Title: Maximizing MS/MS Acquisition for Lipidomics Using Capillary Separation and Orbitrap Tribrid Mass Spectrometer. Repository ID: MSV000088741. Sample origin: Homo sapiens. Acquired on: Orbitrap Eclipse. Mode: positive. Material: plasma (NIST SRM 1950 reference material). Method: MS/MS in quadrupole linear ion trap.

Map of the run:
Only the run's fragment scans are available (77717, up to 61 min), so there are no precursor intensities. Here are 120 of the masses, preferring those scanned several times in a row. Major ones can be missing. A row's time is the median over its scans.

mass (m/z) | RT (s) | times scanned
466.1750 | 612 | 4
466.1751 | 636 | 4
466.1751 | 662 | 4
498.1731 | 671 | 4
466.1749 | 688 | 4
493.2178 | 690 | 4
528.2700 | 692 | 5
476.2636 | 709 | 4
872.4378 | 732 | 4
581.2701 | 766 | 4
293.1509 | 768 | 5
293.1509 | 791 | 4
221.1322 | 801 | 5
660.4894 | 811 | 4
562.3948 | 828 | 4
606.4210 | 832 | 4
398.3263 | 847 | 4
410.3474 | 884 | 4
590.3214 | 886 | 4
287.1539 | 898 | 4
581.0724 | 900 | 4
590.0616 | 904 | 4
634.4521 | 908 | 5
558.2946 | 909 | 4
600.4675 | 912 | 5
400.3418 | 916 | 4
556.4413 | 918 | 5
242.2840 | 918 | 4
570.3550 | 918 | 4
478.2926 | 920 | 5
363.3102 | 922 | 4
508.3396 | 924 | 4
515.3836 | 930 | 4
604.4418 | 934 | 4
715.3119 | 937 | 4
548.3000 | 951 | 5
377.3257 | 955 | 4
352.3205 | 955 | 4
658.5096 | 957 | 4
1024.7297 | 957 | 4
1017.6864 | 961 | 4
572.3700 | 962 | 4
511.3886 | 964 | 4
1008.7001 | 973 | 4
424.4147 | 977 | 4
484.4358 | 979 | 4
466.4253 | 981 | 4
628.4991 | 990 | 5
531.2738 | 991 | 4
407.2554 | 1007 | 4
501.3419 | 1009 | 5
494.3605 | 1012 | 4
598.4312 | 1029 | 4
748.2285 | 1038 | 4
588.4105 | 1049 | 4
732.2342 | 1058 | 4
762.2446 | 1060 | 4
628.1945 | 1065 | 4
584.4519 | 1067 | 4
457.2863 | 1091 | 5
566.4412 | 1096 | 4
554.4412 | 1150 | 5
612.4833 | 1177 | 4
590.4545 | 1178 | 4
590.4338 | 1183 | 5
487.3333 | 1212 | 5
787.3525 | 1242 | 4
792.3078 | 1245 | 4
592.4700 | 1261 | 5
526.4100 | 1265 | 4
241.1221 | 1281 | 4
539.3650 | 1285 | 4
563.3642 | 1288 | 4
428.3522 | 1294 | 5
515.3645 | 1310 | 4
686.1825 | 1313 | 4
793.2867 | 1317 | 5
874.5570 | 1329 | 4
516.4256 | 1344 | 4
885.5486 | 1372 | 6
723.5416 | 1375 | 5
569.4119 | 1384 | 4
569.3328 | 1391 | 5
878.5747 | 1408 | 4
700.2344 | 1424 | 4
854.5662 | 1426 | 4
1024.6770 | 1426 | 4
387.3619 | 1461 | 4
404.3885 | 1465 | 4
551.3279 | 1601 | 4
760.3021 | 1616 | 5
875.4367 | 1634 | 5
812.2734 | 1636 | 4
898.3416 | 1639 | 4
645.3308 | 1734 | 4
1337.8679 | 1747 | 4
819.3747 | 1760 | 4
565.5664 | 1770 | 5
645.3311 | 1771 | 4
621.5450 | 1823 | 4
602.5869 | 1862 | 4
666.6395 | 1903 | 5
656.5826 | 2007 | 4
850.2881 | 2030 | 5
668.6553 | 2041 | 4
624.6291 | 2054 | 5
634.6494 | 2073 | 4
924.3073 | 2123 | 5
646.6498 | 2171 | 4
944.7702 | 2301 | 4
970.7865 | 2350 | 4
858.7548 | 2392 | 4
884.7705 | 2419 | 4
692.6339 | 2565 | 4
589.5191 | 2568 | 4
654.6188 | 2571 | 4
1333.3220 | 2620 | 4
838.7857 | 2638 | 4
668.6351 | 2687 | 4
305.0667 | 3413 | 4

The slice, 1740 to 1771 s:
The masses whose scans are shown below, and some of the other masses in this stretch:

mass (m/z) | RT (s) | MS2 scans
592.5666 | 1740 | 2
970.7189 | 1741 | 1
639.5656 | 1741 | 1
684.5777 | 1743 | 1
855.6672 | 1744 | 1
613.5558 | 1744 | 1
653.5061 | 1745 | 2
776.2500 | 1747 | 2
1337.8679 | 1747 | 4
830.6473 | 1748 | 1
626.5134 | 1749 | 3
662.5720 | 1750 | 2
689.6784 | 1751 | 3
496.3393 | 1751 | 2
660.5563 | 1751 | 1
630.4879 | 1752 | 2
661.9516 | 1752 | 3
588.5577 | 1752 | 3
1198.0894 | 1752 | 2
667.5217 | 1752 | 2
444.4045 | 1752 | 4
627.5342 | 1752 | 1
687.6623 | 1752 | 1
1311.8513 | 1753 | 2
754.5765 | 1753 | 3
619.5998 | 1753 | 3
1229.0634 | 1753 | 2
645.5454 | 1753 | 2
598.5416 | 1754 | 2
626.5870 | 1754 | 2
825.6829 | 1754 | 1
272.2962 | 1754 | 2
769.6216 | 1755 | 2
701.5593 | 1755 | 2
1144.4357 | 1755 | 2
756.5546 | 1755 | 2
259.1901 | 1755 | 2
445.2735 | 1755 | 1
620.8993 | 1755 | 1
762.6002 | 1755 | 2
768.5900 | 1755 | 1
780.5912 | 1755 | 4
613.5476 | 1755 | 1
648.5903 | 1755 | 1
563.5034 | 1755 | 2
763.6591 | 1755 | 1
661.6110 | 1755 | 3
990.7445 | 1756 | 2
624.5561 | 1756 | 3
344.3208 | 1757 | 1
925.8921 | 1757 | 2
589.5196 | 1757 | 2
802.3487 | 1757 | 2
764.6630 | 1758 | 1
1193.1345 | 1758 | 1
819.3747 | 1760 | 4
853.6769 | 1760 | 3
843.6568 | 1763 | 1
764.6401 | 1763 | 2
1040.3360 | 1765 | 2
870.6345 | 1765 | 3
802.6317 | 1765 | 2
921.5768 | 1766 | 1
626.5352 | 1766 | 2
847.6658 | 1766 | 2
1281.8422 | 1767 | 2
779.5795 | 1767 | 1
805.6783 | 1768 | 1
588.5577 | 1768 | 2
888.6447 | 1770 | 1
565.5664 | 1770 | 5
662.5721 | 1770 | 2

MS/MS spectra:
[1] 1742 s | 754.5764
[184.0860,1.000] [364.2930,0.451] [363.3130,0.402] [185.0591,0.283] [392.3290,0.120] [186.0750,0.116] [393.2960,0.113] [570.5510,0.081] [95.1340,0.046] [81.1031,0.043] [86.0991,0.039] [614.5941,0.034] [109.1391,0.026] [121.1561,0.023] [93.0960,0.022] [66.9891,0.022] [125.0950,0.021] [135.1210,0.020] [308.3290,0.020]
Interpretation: Ion formula probably C43H81NO7P+. This ion alone may not settle the call.
Peaks: m/z 363.3130 C23H41NO2+• | m/z 186.0750 C8H12NO4+ | m/z 185.0591 C12H9O2+

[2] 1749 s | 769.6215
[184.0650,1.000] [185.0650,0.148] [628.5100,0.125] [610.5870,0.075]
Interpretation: Probably SM 39:3;O2, C44H85N2O6P, as [M+H]+. This scan alone may not settle the call.

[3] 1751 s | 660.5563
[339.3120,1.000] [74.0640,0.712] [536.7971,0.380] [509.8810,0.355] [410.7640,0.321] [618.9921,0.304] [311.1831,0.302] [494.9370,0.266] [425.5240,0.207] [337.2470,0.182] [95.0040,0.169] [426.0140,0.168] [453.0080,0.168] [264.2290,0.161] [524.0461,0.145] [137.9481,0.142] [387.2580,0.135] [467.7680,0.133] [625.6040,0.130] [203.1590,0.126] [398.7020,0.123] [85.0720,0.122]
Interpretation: Ion formula probably C41H74NO5+. Much of the strong signal is not assigned to this ion.

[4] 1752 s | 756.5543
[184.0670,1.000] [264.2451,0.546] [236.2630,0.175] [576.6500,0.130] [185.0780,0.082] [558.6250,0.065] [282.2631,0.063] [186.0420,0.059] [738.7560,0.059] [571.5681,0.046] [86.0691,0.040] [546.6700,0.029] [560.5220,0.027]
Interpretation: Composition C42H79NO8P+; not identified further. Much of the strong signal is not assigned to this ion.

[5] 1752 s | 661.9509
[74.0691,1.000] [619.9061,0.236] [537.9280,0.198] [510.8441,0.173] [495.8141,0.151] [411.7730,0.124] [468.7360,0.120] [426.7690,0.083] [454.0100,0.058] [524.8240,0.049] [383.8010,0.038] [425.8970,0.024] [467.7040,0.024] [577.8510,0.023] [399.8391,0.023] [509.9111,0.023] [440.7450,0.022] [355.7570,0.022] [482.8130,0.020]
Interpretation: Reads as inorganic or metal-containing ion.

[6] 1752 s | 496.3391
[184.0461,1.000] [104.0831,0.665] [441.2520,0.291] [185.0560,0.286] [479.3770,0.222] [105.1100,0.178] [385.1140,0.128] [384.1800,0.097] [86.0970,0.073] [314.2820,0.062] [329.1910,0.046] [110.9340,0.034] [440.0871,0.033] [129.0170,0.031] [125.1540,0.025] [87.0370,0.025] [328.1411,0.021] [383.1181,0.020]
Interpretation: Ion formula probably C24H51NO7P+.

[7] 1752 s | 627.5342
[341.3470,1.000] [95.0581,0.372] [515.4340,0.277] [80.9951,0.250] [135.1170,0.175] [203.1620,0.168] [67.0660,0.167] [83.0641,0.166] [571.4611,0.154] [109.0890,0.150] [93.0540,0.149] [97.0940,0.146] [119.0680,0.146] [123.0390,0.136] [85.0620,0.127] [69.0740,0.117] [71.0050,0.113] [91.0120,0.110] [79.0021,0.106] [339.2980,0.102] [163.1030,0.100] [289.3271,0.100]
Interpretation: Ion formula probably C41H71O4+.

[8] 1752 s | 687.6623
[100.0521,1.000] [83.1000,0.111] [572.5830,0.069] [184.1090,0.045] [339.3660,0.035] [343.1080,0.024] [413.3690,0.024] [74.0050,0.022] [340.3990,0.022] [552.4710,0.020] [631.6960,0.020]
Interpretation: Candidate ion formulas, none certain: C41H87N2O5+, score 0.10.

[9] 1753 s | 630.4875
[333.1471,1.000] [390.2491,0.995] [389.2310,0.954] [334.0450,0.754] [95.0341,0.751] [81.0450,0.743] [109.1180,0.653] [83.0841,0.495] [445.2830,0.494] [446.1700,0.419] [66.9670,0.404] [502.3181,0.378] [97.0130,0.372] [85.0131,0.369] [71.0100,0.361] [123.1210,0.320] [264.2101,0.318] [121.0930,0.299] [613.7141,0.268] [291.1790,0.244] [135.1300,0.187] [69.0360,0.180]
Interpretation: Unassigned.

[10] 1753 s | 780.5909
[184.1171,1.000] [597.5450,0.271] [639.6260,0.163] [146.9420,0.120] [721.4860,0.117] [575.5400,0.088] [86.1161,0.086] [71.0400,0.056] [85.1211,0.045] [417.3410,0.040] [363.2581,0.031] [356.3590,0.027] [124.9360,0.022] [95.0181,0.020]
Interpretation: Ion formula probably C45H83NO7P+. Much of the strong signal is not assigned to this ion.

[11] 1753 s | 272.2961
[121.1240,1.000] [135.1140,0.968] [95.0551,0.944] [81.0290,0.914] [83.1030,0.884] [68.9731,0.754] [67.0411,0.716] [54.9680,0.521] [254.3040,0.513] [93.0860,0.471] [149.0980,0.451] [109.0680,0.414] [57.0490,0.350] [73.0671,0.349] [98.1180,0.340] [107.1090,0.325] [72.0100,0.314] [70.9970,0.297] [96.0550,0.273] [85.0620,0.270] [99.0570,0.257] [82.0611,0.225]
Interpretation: No confident match or formula.

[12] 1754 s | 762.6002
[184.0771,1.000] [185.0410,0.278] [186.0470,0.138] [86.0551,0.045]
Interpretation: Composition C42H85NO8P+; not identified further.

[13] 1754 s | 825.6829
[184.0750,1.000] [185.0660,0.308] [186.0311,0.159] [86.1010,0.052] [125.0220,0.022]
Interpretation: Probably SM 43:3;O2, C48H93N2O6P, as [M+H]+.
Peaks: m/z 186.0311 C7H9NO3P+ | m/z 184.0750 C12H10NO+

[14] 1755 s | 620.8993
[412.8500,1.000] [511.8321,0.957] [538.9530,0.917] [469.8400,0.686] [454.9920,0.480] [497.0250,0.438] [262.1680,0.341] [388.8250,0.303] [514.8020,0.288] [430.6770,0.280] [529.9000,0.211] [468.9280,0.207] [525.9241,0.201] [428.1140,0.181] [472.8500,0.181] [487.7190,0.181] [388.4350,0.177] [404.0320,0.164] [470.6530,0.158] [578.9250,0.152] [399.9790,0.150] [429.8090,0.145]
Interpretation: Reads as inorganic or metal-containing ion.

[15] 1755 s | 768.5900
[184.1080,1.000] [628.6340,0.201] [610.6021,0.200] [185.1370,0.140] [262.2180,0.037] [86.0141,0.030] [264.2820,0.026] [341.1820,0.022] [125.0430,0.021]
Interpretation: Ion formula probably C44H83NO7P+.

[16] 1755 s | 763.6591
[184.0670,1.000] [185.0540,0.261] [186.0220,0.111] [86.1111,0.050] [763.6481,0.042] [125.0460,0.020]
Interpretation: Ion formula probably C43H90N2O6P+. What was isolated is the M+2 isotope of that ion.

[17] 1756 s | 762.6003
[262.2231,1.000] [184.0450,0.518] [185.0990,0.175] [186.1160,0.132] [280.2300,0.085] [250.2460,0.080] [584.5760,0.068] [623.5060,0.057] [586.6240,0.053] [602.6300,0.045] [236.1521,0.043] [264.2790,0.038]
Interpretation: Ion formula probably C42H85NO8P+. Much of the strong signal is not assigned to this ion.

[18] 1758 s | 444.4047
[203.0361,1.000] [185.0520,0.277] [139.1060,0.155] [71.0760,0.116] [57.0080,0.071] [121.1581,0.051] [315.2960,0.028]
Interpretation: Ion formula probably C26H54NO4+.

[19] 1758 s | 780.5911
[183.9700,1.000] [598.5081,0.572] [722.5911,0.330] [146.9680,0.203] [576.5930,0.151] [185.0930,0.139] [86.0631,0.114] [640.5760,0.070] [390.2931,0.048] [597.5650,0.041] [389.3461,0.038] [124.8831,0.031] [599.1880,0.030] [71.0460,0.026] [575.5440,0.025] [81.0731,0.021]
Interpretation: Ion formula probably C45H83NO7P+. This scan alone may not settle the call. Much of the strong signal is not assigned to this ion.

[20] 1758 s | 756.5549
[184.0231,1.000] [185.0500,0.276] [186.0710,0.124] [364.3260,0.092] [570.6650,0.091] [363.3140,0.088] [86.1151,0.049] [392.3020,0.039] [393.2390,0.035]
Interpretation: Tentatively the lipid PC 34:3 (C42H78NO8P, [M+H]+).
Peaks: m/z 184.0231 C7H6NO5+

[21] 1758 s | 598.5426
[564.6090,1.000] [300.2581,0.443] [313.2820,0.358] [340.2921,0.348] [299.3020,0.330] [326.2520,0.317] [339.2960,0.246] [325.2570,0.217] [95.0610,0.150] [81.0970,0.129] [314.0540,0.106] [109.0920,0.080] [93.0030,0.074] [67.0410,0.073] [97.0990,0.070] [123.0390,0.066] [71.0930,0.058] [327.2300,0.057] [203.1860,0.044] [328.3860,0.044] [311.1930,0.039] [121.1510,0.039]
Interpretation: Ion formula probably C36H72NO5+. This scan alone may not settle the call. Much of the strong signal is not assigned to this ion.

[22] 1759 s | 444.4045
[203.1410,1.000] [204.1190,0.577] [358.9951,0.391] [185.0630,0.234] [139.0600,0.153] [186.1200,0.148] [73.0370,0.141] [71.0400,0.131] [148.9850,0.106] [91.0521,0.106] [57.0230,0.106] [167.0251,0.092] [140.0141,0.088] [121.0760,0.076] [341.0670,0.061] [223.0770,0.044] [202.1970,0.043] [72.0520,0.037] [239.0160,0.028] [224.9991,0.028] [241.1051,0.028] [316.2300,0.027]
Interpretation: Composition C26H54NO4+; not identified further. This scan alone may not settle the call. Much of the strong signal is not assigned to this ion.

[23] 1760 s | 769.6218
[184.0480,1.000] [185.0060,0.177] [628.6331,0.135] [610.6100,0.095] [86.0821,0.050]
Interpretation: Composition C44H86N2O6P+; not identified further. This scan alone may not settle the call.

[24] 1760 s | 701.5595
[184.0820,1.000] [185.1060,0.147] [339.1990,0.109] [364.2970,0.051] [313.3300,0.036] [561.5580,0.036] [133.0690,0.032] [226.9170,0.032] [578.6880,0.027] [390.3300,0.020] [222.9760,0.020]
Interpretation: Ion formula probably C39H78N2O6P+. This scan alone may not settle the call.

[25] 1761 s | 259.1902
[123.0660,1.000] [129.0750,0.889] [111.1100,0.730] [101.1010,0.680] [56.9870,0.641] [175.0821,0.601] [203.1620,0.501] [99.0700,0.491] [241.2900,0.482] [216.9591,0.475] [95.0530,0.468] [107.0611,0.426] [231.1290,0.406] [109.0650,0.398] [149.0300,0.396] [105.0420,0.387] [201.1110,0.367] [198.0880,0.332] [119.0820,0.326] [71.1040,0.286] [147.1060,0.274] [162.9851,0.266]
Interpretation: No confident match or formula.

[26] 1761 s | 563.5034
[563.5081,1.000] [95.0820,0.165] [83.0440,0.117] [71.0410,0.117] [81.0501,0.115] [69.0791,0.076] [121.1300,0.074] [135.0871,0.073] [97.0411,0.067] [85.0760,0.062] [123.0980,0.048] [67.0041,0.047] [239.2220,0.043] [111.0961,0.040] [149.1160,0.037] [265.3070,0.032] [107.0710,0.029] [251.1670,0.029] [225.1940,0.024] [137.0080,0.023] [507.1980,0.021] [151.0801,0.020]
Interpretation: Not annotated.

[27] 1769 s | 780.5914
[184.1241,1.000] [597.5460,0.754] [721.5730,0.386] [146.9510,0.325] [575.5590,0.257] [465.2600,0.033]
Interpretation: Ion formula probably C45H83NO7P+.
Peaks: m/z 721.5730 C43H80NO5P+• | m/z 597.5460 C40H71NO2+•

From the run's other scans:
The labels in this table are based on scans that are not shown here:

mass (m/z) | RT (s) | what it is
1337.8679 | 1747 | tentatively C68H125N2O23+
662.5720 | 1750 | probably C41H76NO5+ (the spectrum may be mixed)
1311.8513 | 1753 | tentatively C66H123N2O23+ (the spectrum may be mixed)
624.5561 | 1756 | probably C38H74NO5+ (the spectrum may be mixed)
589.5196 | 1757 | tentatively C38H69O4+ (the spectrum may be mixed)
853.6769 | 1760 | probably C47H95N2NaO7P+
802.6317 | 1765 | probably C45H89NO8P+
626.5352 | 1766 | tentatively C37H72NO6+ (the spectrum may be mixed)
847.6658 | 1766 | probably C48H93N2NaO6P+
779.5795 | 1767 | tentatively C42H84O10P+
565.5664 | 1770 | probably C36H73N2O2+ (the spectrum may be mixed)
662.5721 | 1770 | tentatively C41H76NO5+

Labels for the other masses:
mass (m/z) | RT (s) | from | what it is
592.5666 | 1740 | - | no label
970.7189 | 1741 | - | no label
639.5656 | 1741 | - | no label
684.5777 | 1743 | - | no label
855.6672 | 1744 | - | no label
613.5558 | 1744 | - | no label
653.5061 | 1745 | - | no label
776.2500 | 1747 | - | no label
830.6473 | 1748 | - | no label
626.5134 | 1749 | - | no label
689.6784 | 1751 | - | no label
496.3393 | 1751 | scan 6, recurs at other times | tentatively C24H51NO7P+ (perhaps background, or a peak's tail)
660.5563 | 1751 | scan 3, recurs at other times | tentatively C41H74NO5+ (the spectrum may be mixed) (perhaps background, or a peak's tail)
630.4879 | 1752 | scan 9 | no label
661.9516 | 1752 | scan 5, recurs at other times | probably an inorganic or metal-containing ion (perhaps background, or a peak's tail)
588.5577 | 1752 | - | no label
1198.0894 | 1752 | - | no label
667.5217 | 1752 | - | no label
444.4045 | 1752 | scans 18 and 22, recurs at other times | tentatively C26H54NO4+ (perhaps background, or a peak's tail)
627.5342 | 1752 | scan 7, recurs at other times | tentatively C41H71O4+ (perhaps background, or a peak's tail)
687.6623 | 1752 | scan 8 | no label
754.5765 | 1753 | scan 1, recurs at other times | tentatively C43H81NO7P+ (perhaps background, or a peak's tail)
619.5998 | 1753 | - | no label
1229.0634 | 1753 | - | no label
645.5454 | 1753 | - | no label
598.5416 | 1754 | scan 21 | tentatively C36H72NO5+ (the spectrum may be mixed)
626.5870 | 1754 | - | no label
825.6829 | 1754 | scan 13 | likely SM 43:3;O2, C48H93N2O6P [M+H]+
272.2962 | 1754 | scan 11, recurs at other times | no label (perhaps background, or a peak's tail)
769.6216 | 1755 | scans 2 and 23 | likely SM 39:3;O2, C44H85N2O6P [M+H]+
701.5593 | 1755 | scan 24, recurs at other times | tentatively C39H78N2O6P+ (perhaps background, or a peak's tail)
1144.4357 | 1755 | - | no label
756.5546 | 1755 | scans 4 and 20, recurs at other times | tentatively PC 34:3, C42H78NO8P [M+H]+ (perhaps background, or a peak's tail)
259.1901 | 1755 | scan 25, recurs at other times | no label (perhaps background, or a peak's tail)
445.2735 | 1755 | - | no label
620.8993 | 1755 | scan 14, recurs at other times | probably an inorganic or metal-containing ion (perhaps background, or a peak's tail)
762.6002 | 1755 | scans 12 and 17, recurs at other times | probably C42H85NO8P+ (perhaps background, or a peak's tail)
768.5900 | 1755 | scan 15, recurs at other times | tentatively C44H83NO7P+ (perhaps background, or a peak's tail)
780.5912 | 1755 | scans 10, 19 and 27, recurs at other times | tentatively C45H83NO7P+ (the spectrum may be mixed) (perhaps background, or a peak's tail)
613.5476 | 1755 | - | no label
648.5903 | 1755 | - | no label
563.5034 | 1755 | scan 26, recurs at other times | no label (perhaps background, or a peak's tail)
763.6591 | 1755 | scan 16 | perhaps an isotope peak of C43H90N2O6P+
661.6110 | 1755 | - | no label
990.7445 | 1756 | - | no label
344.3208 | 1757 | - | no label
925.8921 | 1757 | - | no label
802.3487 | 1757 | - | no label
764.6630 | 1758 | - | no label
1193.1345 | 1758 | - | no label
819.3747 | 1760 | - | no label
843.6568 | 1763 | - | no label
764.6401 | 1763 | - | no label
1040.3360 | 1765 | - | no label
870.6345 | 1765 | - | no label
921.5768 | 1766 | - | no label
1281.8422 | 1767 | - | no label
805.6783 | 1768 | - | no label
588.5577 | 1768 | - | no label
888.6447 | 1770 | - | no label